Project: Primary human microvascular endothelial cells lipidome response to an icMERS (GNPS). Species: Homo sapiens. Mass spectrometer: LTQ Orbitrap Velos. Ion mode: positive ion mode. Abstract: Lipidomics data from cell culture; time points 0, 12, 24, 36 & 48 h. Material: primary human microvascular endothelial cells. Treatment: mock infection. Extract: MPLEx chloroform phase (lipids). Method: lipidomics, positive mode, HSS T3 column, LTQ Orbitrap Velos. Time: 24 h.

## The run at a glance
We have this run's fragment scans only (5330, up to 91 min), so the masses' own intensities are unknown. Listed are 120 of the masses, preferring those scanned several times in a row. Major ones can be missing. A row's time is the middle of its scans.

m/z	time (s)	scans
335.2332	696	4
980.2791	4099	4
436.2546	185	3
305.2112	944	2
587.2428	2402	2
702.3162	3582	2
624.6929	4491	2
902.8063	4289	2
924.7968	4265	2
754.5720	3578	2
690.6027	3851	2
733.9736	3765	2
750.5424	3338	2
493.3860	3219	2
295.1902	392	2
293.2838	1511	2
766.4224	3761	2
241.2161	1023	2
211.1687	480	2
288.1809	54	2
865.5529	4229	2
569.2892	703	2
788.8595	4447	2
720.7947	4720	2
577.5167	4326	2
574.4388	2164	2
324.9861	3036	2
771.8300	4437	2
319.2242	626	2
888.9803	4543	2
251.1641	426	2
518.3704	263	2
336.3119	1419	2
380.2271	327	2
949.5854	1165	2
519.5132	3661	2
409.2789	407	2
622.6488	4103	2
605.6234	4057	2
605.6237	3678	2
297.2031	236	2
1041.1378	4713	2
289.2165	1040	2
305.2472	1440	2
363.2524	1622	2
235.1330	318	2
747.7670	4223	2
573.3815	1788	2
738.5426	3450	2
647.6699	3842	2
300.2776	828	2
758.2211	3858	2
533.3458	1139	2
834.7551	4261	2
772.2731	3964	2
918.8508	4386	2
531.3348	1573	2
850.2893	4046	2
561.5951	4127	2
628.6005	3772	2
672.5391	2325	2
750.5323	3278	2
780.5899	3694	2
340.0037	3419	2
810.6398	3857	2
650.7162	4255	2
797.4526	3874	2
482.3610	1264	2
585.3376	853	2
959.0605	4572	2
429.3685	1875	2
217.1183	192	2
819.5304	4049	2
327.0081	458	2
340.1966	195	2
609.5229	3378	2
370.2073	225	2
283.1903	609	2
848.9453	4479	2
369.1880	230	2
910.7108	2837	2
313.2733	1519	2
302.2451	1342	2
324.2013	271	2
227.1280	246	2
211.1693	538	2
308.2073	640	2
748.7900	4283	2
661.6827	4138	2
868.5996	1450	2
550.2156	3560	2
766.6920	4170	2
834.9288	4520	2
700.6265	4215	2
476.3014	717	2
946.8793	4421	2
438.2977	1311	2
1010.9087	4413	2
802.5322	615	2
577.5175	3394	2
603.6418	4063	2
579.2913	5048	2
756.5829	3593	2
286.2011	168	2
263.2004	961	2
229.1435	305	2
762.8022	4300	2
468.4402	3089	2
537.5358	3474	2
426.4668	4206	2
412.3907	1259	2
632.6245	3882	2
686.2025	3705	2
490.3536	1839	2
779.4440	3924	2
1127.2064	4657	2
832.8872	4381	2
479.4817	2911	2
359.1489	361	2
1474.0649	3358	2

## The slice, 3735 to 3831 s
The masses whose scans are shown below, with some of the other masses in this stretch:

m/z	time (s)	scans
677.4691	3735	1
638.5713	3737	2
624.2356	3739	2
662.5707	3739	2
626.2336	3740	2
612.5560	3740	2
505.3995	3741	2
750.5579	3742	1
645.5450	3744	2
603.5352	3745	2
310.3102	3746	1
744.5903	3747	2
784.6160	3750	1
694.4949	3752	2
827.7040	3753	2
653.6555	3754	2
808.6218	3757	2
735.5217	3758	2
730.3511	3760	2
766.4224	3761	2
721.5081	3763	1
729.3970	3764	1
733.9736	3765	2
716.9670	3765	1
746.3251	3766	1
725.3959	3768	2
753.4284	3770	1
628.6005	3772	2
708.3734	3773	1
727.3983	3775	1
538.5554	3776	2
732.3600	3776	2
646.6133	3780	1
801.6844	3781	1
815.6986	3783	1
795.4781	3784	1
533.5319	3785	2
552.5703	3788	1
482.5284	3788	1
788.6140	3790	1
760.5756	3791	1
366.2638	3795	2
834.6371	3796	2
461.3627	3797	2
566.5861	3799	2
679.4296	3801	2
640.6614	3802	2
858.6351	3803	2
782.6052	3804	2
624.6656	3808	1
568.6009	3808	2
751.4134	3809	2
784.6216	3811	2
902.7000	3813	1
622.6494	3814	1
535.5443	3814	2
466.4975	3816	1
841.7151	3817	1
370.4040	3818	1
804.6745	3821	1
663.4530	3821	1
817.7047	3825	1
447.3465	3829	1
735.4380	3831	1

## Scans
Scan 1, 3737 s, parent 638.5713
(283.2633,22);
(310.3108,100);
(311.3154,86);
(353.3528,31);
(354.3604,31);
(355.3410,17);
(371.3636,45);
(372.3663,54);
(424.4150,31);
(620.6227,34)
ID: Tentative composition C39H76NO5+.

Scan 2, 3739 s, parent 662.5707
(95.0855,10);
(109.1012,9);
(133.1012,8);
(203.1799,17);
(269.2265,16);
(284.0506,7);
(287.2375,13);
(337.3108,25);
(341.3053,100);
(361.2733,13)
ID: C41H72O5, [M+NH4]+: DG 18:0_20:4 or an isomer (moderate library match). Chain lengths come from the fragments; sn-positions and double-bond positions are open. (diacylglycerol).
Fragment ions:
- 361.2733: C23H37O3+
- 341.3053: C21H41O3+
- 287.2375: C20H31O+
- 269.2265: C20H29+
- 203.1799: C15H23+
- 133.1012: C10H13+
- 109.1012: C8H13+
- 95.0855: C7H11+

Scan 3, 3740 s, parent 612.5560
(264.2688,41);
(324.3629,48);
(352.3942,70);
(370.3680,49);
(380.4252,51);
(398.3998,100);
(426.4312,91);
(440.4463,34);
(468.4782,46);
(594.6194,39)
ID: Tentative composition C37H74NO5+.
Fragment ions:
- 468.4782: C30H62NO2+
- 440.4463: C28H58NO2+
- 426.4312: C27H56NO2+
- 398.3998: C25H52NO2+
- 380.4252: C26H54N+
- 370.3680: C23H48NO2+
- 352.3942: C24H50N+
- 324.3629: C22H46N+
- 264.2688: C18H34N+

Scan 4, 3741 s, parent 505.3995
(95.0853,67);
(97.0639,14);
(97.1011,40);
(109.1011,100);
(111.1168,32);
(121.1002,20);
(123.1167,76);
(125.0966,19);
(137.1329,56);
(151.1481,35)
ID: By mass alone: 151.1481 C11H19+, 137.1329 C10H17+, 125.0966 C8H13O+, 123.1167 C9H15+, 111.1168 C8H15+, 109.1011 C8H13+, 97.1011 C7H13+, 95.0853 C7H11+.

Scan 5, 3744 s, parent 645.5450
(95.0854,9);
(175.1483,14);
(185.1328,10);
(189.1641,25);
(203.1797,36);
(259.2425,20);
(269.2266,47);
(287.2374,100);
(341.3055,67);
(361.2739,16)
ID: Appears at about the same time as scan 2, and together they fit one molecule, C41H72O5, as [M+NH4]+ there and [M+H]+ here. So this ion is probably C41H73O5+.
Fragment ions:
- 361.2739: C23H37O3+
- 341.3055: C21H41O3+
- 287.2374: C20H31O+
- 269.2266: C20H29+
- 259.2425: C19H31+
- 203.1797: C15H23+
- 189.1641: C14H21+
- 185.1328: C14H17+
- 175.1483: C13H19+
- 95.0854: C7H11+

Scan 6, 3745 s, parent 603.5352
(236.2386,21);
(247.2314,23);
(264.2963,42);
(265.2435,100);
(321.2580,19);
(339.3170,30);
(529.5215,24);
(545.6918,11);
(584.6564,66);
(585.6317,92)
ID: The ion is C39H71O4+. This scan alone may not settle the call. Some main peaks are unassigned, so the spectrum may be mixed.

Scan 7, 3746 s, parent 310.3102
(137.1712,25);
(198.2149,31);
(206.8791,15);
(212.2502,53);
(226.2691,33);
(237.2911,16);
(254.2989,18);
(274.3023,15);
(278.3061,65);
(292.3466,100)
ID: Tentative composition C20H40NO+.

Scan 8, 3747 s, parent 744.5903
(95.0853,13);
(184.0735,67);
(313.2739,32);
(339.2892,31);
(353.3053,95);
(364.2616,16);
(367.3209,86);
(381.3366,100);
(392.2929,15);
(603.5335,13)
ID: ether phosphatidylcholine; PC O-34:2; C42H82NO7P; [M+H]+.
Fragment ions:
- 603.5335: C39H71O4+
- 392.2929: C20H43NO4P+
- 381.3366: C24H45O3+
- 367.3209: C23H43O3+
- 364.2616: C18H39NO4P+
- 353.3053: C22H41O3+
- 339.2892: C21H39O3+
- 313.2739: C19H37O3+
- 184.0735: C5H15NO4P+
- 95.0853: C7H11+

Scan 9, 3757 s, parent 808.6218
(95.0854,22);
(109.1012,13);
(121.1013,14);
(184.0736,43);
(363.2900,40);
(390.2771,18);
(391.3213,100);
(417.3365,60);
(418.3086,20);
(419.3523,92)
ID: The ion is C47H87NO7P+. Likely class: Glycerophospholipids.
Fragment ions:
- 419.3523: C27H47O3+
- 418.3086: C22H45NO4P+
- 417.3365: C27H45O3+
- 391.3213: C25H43O3+
- 390.2771: C20H41NO4P+
- 363.2900: C23H39O3+
- 184.0736: C5H15NO4P+
- 121.1013: C9H13+
- 109.1012: C8H13+
- 95.0854: C7H11+

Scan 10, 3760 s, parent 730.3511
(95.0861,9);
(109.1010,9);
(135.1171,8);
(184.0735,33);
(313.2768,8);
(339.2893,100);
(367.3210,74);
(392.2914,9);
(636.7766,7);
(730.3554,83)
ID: By mass alone: 135.1171 C10H15+, 109.1010 C8H13+, 95.0861 C7H11+.

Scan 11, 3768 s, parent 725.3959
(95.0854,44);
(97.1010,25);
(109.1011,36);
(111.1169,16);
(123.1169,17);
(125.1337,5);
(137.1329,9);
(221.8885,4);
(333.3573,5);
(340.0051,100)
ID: By mass alone: 137.1329 C10H17+, 123.1169 C9H15+, 111.1169 C8H15+, 109.1011 C8H13+, 97.1010 C7H13+, 95.0854 C7H11+.

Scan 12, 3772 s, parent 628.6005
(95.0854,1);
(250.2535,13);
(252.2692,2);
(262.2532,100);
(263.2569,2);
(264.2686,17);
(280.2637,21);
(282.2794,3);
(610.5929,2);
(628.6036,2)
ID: The ion is C42H78NO2+.
Fragment ions:
- 628.6036: C42H78NO2+ (precursor)
- 280.2637: C18H34NO+
- 264.2686: C18H34N+
- 262.2532: C18H32N+
- 250.2535: C17H32N+

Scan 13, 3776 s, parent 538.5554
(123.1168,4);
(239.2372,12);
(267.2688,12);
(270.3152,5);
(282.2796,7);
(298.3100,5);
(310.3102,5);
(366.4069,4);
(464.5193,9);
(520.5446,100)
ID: C35H72NO2+; most likely C35H71NO2 as [M+H]+. No structure assigned.
Structure candidates for C35H71NO2 [M+H]+, most likely first:
- 14% 2-(heptadecylamino)octadec-4-ene-1,3-diol, CCCCCCCCCCCCCC=CC(O)C(CO)NCCCCCCCCCCCCCCCCC
- 86% not listed
Fragment ions:
- 520.5446: C35H70NO+ (H2O lost)
- 464.5193: C32H66N+ (C3H6O2 lost)
- 310.3102: C20H40NO+
- 298.3100: C19H40NO+
- 282.2796: C18H36NO+
- 270.3152: C18H40N+
- 267.2688: C18H35O+
- 239.2372: C16H31O+

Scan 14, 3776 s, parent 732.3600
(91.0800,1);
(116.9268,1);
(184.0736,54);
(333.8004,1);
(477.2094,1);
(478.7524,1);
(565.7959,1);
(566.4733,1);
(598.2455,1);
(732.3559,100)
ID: Tentative formulas, best first: C33H59NNaO13S+ 0.24.

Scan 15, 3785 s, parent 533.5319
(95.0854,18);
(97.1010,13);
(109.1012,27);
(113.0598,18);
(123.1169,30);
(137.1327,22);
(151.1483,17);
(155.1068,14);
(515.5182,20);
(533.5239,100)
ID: By mass alone: 155.1068 C9H15O2+, 151.1483 C11H19+, 137.1327 C10H17+, 123.1169 C9H15+, 113.0598 C6H9O2+, 109.1012 C8H13+, 97.1010 C7H13+, 95.0854 C7H11+.

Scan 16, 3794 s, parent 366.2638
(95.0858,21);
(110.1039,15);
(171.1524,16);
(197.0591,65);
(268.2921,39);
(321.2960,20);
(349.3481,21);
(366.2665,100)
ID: Tentative composition C21H36NO4+. This scan alone may not settle the call.

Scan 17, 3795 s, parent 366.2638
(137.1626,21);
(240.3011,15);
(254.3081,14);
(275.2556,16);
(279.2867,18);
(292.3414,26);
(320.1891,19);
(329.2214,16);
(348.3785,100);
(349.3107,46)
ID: Tentative composition C21H36NO4+. Some main peaks are unassigned, so the spectrum may be mixed.

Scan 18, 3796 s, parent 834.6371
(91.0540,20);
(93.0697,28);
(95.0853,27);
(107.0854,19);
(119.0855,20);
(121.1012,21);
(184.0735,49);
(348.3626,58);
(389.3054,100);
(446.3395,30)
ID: The ion is C49H89NO7P+. Likely class: Glycerophospholipids.
Fragment ions:
- 446.3395: C24H49NO4P+
- 389.3054: C25H41O3+
- 348.3626: C24H46N+
- 184.0735: C5H15NO4P+
- 121.1012: C9H13+
- 119.0855: C9H11+
- 107.0854: C8H11+
- 95.0853: C7H11+
- 93.0697: C7H9+
- 91.0540: C7H7+

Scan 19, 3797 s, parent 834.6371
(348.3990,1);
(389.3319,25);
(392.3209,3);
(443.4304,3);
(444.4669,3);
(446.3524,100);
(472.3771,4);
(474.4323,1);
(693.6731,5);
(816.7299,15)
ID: The ion is C49H89NO7P+. Likely class: Glycerophospholipids. This scan alone may not settle the call.

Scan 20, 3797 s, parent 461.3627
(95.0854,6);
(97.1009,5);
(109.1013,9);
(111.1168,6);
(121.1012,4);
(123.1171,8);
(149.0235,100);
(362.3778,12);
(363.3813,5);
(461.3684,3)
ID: C29H49O4+; most likely C29H48O4 as [M+H]+. No structure assigned. Likely class: Benzene and substituted derivatives.
Structure candidates for C29H48O4 [M+H]+, most likely first:
- 19% 1-O-decyl 2-O-undecyl benzene-1,2-dicarboxylate, CCCCCCCCCCCOC(=O)c1ccccc1C(=O)OCCCCCCCCCC
- 7% 2-henicosoxycarbonylbenzoic acid, CCCCCCCCCCCCCCCCCCCCCOC(=O)c1ccccc1C(=O)O
- 3% 1-O-decyl 2-O-(9-methyldecyl) benzene-1,2-dicarboxylate, CCCCCCCCCCOC(=O)c1ccccc1C(=O)OCCCCCCCCC(C)C
- 71% not listed
Fragment ions:
- 149.0235: C8H5O3+
- 123.1171: C9H15+
- 111.1168: C8H15+
- 109.1013: C8H13+
- 97.1009: C7H13+
- 95.0854: C7H11+

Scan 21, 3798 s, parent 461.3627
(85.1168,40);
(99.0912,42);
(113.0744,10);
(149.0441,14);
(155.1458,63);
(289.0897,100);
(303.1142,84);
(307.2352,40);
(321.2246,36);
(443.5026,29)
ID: The ion is C29H49O4+. This scan alone may not settle the call. Some main peaks are unassigned, so the spectrum may be mixed.

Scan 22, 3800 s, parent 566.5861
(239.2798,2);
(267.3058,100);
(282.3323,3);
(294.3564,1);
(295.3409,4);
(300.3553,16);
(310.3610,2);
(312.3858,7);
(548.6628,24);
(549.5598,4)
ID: The ion is C37H76NO2+. This scan alone may not settle the call.

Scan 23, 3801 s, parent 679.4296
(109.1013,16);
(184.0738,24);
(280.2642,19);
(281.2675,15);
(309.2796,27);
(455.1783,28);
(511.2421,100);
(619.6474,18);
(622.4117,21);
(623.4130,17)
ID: By mass alone: 109.1013 C8H13+.

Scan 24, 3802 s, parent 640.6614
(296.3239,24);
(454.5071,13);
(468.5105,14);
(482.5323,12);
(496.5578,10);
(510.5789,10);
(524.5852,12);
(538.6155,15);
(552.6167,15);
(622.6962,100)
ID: Reads as inorganic or metal-containing ion.

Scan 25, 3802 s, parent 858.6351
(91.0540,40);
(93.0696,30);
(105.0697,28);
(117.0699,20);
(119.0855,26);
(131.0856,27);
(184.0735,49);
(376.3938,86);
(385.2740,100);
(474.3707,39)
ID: The ion is C51H89NO7P+. Likely class: Glycerophospholipids.
Fragment ions:
- 474.3707: C26H53NO4P+
- 385.2740: C25H37O3+
- 376.3938: C26H50N+
- 184.0735: C5H15NO4P+
- 131.0856: C10H11+
- 119.0855: C9H11+
- 117.0699: C9H9+
- 105.0697: C8H9+
- 93.0696: C7H9+
- 91.0540: C7H7+

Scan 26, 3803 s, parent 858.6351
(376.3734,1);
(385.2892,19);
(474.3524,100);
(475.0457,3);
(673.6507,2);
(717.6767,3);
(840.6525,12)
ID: The ion is C51H89NO7P+. This scan alone may not settle the call.

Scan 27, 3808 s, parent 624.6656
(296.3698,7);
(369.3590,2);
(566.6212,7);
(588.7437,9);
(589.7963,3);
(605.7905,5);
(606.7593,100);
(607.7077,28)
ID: The ion is C41H86NO2+. This scan alone may not settle the call.

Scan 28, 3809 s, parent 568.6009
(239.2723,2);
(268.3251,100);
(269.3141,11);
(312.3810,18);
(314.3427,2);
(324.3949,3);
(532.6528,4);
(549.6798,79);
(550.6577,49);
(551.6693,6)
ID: Tentative composition C37H78NO2+. This scan alone may not settle the call.

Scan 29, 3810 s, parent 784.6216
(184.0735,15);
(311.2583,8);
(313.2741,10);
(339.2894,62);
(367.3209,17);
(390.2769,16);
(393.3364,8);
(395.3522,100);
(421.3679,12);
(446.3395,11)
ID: Lipid PE O-40:3 (C45H86NO7P, [M+H]+); chains and positions are not fixed.
Fragment ions:
- 446.3395: C24H49NO4P+
- 421.3679: C27H49O3+
- 395.3522: C25H47O3+
- 393.3364: C25H45O3+
- 390.2769: C20H41NO4P+
- 367.3209: C23H43O3+
- 339.2894: C21H39O3+
- 313.2741: C19H37O3+
- 311.2583: C19H35O3+
- 184.0735: C5H15NO4P+

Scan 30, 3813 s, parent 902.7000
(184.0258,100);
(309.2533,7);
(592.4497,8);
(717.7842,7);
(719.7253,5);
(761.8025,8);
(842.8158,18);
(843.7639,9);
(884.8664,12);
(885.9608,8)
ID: Tentative composition C54H97NO7P+. This scan alone may not settle the call.

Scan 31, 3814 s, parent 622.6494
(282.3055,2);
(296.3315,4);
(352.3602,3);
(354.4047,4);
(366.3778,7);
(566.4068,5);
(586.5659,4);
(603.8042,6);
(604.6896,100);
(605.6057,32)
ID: Tentative composition C41H84NO2+. This scan alone may not settle the call.

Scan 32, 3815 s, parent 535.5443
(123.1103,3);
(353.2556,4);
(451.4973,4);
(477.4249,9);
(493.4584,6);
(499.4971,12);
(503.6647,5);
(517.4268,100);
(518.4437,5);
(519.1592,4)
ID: Tentative composition C36H71O2+. This scan alone may not settle the call. Some main peaks are unassigned, so the spectrum may be mixed.

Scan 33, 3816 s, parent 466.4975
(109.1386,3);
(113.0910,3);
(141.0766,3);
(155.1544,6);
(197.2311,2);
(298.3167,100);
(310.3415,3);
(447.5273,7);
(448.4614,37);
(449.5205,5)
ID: Tentative composition C31H64NO+. This scan alone may not settle the call. Some main peaks are unassigned, so the spectrum may be mixed.

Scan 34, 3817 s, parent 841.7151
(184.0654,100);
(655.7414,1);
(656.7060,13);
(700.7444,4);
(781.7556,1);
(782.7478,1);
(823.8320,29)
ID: Tentatively the lipid SM 44:2;O2 (C49H97N2O6P, [M+H]+). This scan alone may not settle the call.
Fragment ions:
- 656.7060: C46H90N+

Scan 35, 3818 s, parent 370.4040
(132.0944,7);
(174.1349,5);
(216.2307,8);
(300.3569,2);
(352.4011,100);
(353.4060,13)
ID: Tentative composition C24H52NO+.

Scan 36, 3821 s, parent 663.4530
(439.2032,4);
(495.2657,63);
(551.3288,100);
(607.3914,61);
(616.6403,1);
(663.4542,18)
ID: Likely Tris(2,4-di-tert-butylphenyl)phosphate, CC(C)(C)c1ccc(OP(=O)(Oc2ccc(C(C)(C)C)cc2C(C)(C)C)Oc2ccc(C(C)(C)C)cc2C(C)(C)C)c(C(C)(C)C)c1 or a close isomer (C42H63O4P, [M+H]+). Likely class: Organic phosphoric acids and derivatives.
Structure candidates for C42H63O4P [M+H]+, most likely first:
- 40% Tris(2,4-di-tert-butylphenyl)phosphate, CC(C)(C)c1ccc(OP(=O)(Oc2ccc(C(C)(C)C)cc2C(C)(C)C)Oc2ccc(C(C)(C)C)cc2C(C)(C)C)c(C(C)(C)C)c1
- 4% tris(3,5-ditert-butylphenyl) phosphate, CC(C)(C)c1cc(OP(=O)(Oc2cc(C(C)(C)C)cc(C(C)(C)C)c2)Oc2cc(C(C)(C)C)cc(C(C)(C)C)c2)cc(C(C)(C)C)c1
- 56% not listed
Fragment ions:
- 663.4542: C42H64O4P+ (precursor)
- 607.3914: C38H56O4P+ (C4H8 lost)
- 551.3288: C34H48O4P+
- 495.2657: C30H40O4P+
- 439.2032: C26H32O4P+

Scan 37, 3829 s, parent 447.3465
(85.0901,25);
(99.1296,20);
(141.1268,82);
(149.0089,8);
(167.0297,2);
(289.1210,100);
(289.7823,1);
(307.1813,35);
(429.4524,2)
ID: Tentative composition C28H47O4+. Some main peaks are unassigned, so the spectrum may be mixed.

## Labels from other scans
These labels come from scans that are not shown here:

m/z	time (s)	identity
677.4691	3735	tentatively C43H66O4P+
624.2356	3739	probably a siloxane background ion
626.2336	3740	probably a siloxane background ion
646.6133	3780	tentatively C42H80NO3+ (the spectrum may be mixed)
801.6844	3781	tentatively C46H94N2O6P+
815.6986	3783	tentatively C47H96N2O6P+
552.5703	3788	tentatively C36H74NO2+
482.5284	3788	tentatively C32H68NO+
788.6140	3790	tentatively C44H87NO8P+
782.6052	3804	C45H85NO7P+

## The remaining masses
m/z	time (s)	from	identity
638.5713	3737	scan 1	tentatively C39H76NO5+
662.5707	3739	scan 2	tentatively DG 18:0_20:4 or an isomer, C41H72O5 [M+NH4]+
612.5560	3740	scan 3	tentatively C37H74NO5+
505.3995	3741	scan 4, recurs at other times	unlabelled (perhaps background, or a peak's tail)
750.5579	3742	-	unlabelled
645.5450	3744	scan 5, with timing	probably [M+H]+ of the molecule that gives 662.5707 (tentatively DG 18:0_20:4 or an isomer)
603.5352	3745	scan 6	probably C39H71O4+ (the spectrum may be mixed)
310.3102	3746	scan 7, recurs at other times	tentatively C20H40NO+ (perhaps background, or a peak's tail)
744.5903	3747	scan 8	PC O-34:2, C42H82NO7P [M+H]+
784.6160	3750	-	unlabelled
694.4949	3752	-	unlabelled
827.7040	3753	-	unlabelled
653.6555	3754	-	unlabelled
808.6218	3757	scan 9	C47H87NO7P+
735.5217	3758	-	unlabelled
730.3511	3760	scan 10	unlabelled
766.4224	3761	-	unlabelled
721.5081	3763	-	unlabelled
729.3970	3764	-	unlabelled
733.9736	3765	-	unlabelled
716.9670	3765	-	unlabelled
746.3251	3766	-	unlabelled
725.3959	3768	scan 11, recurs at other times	unlabelled (perhaps background, or a peak's tail)
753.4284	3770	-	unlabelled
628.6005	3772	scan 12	C42H78NO2+
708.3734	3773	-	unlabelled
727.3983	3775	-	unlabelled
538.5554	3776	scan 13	probably C35H71NO2 [M+H]+
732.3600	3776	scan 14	unlabelled
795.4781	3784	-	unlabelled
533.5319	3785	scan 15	unlabelled
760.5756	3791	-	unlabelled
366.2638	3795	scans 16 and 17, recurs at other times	tentatively C21H36NO4+ (perhaps background, or a peak's tail)
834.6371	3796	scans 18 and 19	C49H89NO7P+
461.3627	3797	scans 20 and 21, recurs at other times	probably C29H48O4 [M+H]+ (perhaps background, or a peak's tail)
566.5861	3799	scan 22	probably C37H76NO2+
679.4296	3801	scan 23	unlabelled
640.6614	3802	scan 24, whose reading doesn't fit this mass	unlabelled
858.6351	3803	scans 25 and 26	C51H89NO7P+
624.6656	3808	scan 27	probably C41H86NO2+
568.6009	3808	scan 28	tentatively C37H78NO2+
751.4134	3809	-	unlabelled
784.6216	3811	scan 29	PE O-40:3, C45H86NO7P [M+H]+
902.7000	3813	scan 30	tentatively C54H97NO7P+
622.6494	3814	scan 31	tentatively C41H84NO2+
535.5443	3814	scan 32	tentatively C36H71O2+ (the spectrum may be mixed)
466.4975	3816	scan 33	tentatively C31H64NO+ (the spectrum may be mixed)
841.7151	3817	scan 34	tentatively SM 44:2;O2, C49H97N2O6P [M+H]+
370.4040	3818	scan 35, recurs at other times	tentatively C24H52NO+ (perhaps background, or a peak's tail)
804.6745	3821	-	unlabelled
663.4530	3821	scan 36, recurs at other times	likely Tris(2,4-di-tert-butylphenyl)phosphate or an isomer, C42H63O4P [M+H]+, usually a lab contaminant (perhaps background, or a peak's tail)
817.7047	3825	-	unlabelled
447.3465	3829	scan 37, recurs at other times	tentatively C28H47O4+ (the spectrum may be mixed) (perhaps background, or a peak's tail)
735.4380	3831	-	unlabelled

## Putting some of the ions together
- At 3739 s, 2 masses probably come from one molecule, tentatively DG 18:0_20:4 or an isomer (C41H72O5): 662.5707 [M+NH4]+ and 645.5450 [M+H]+.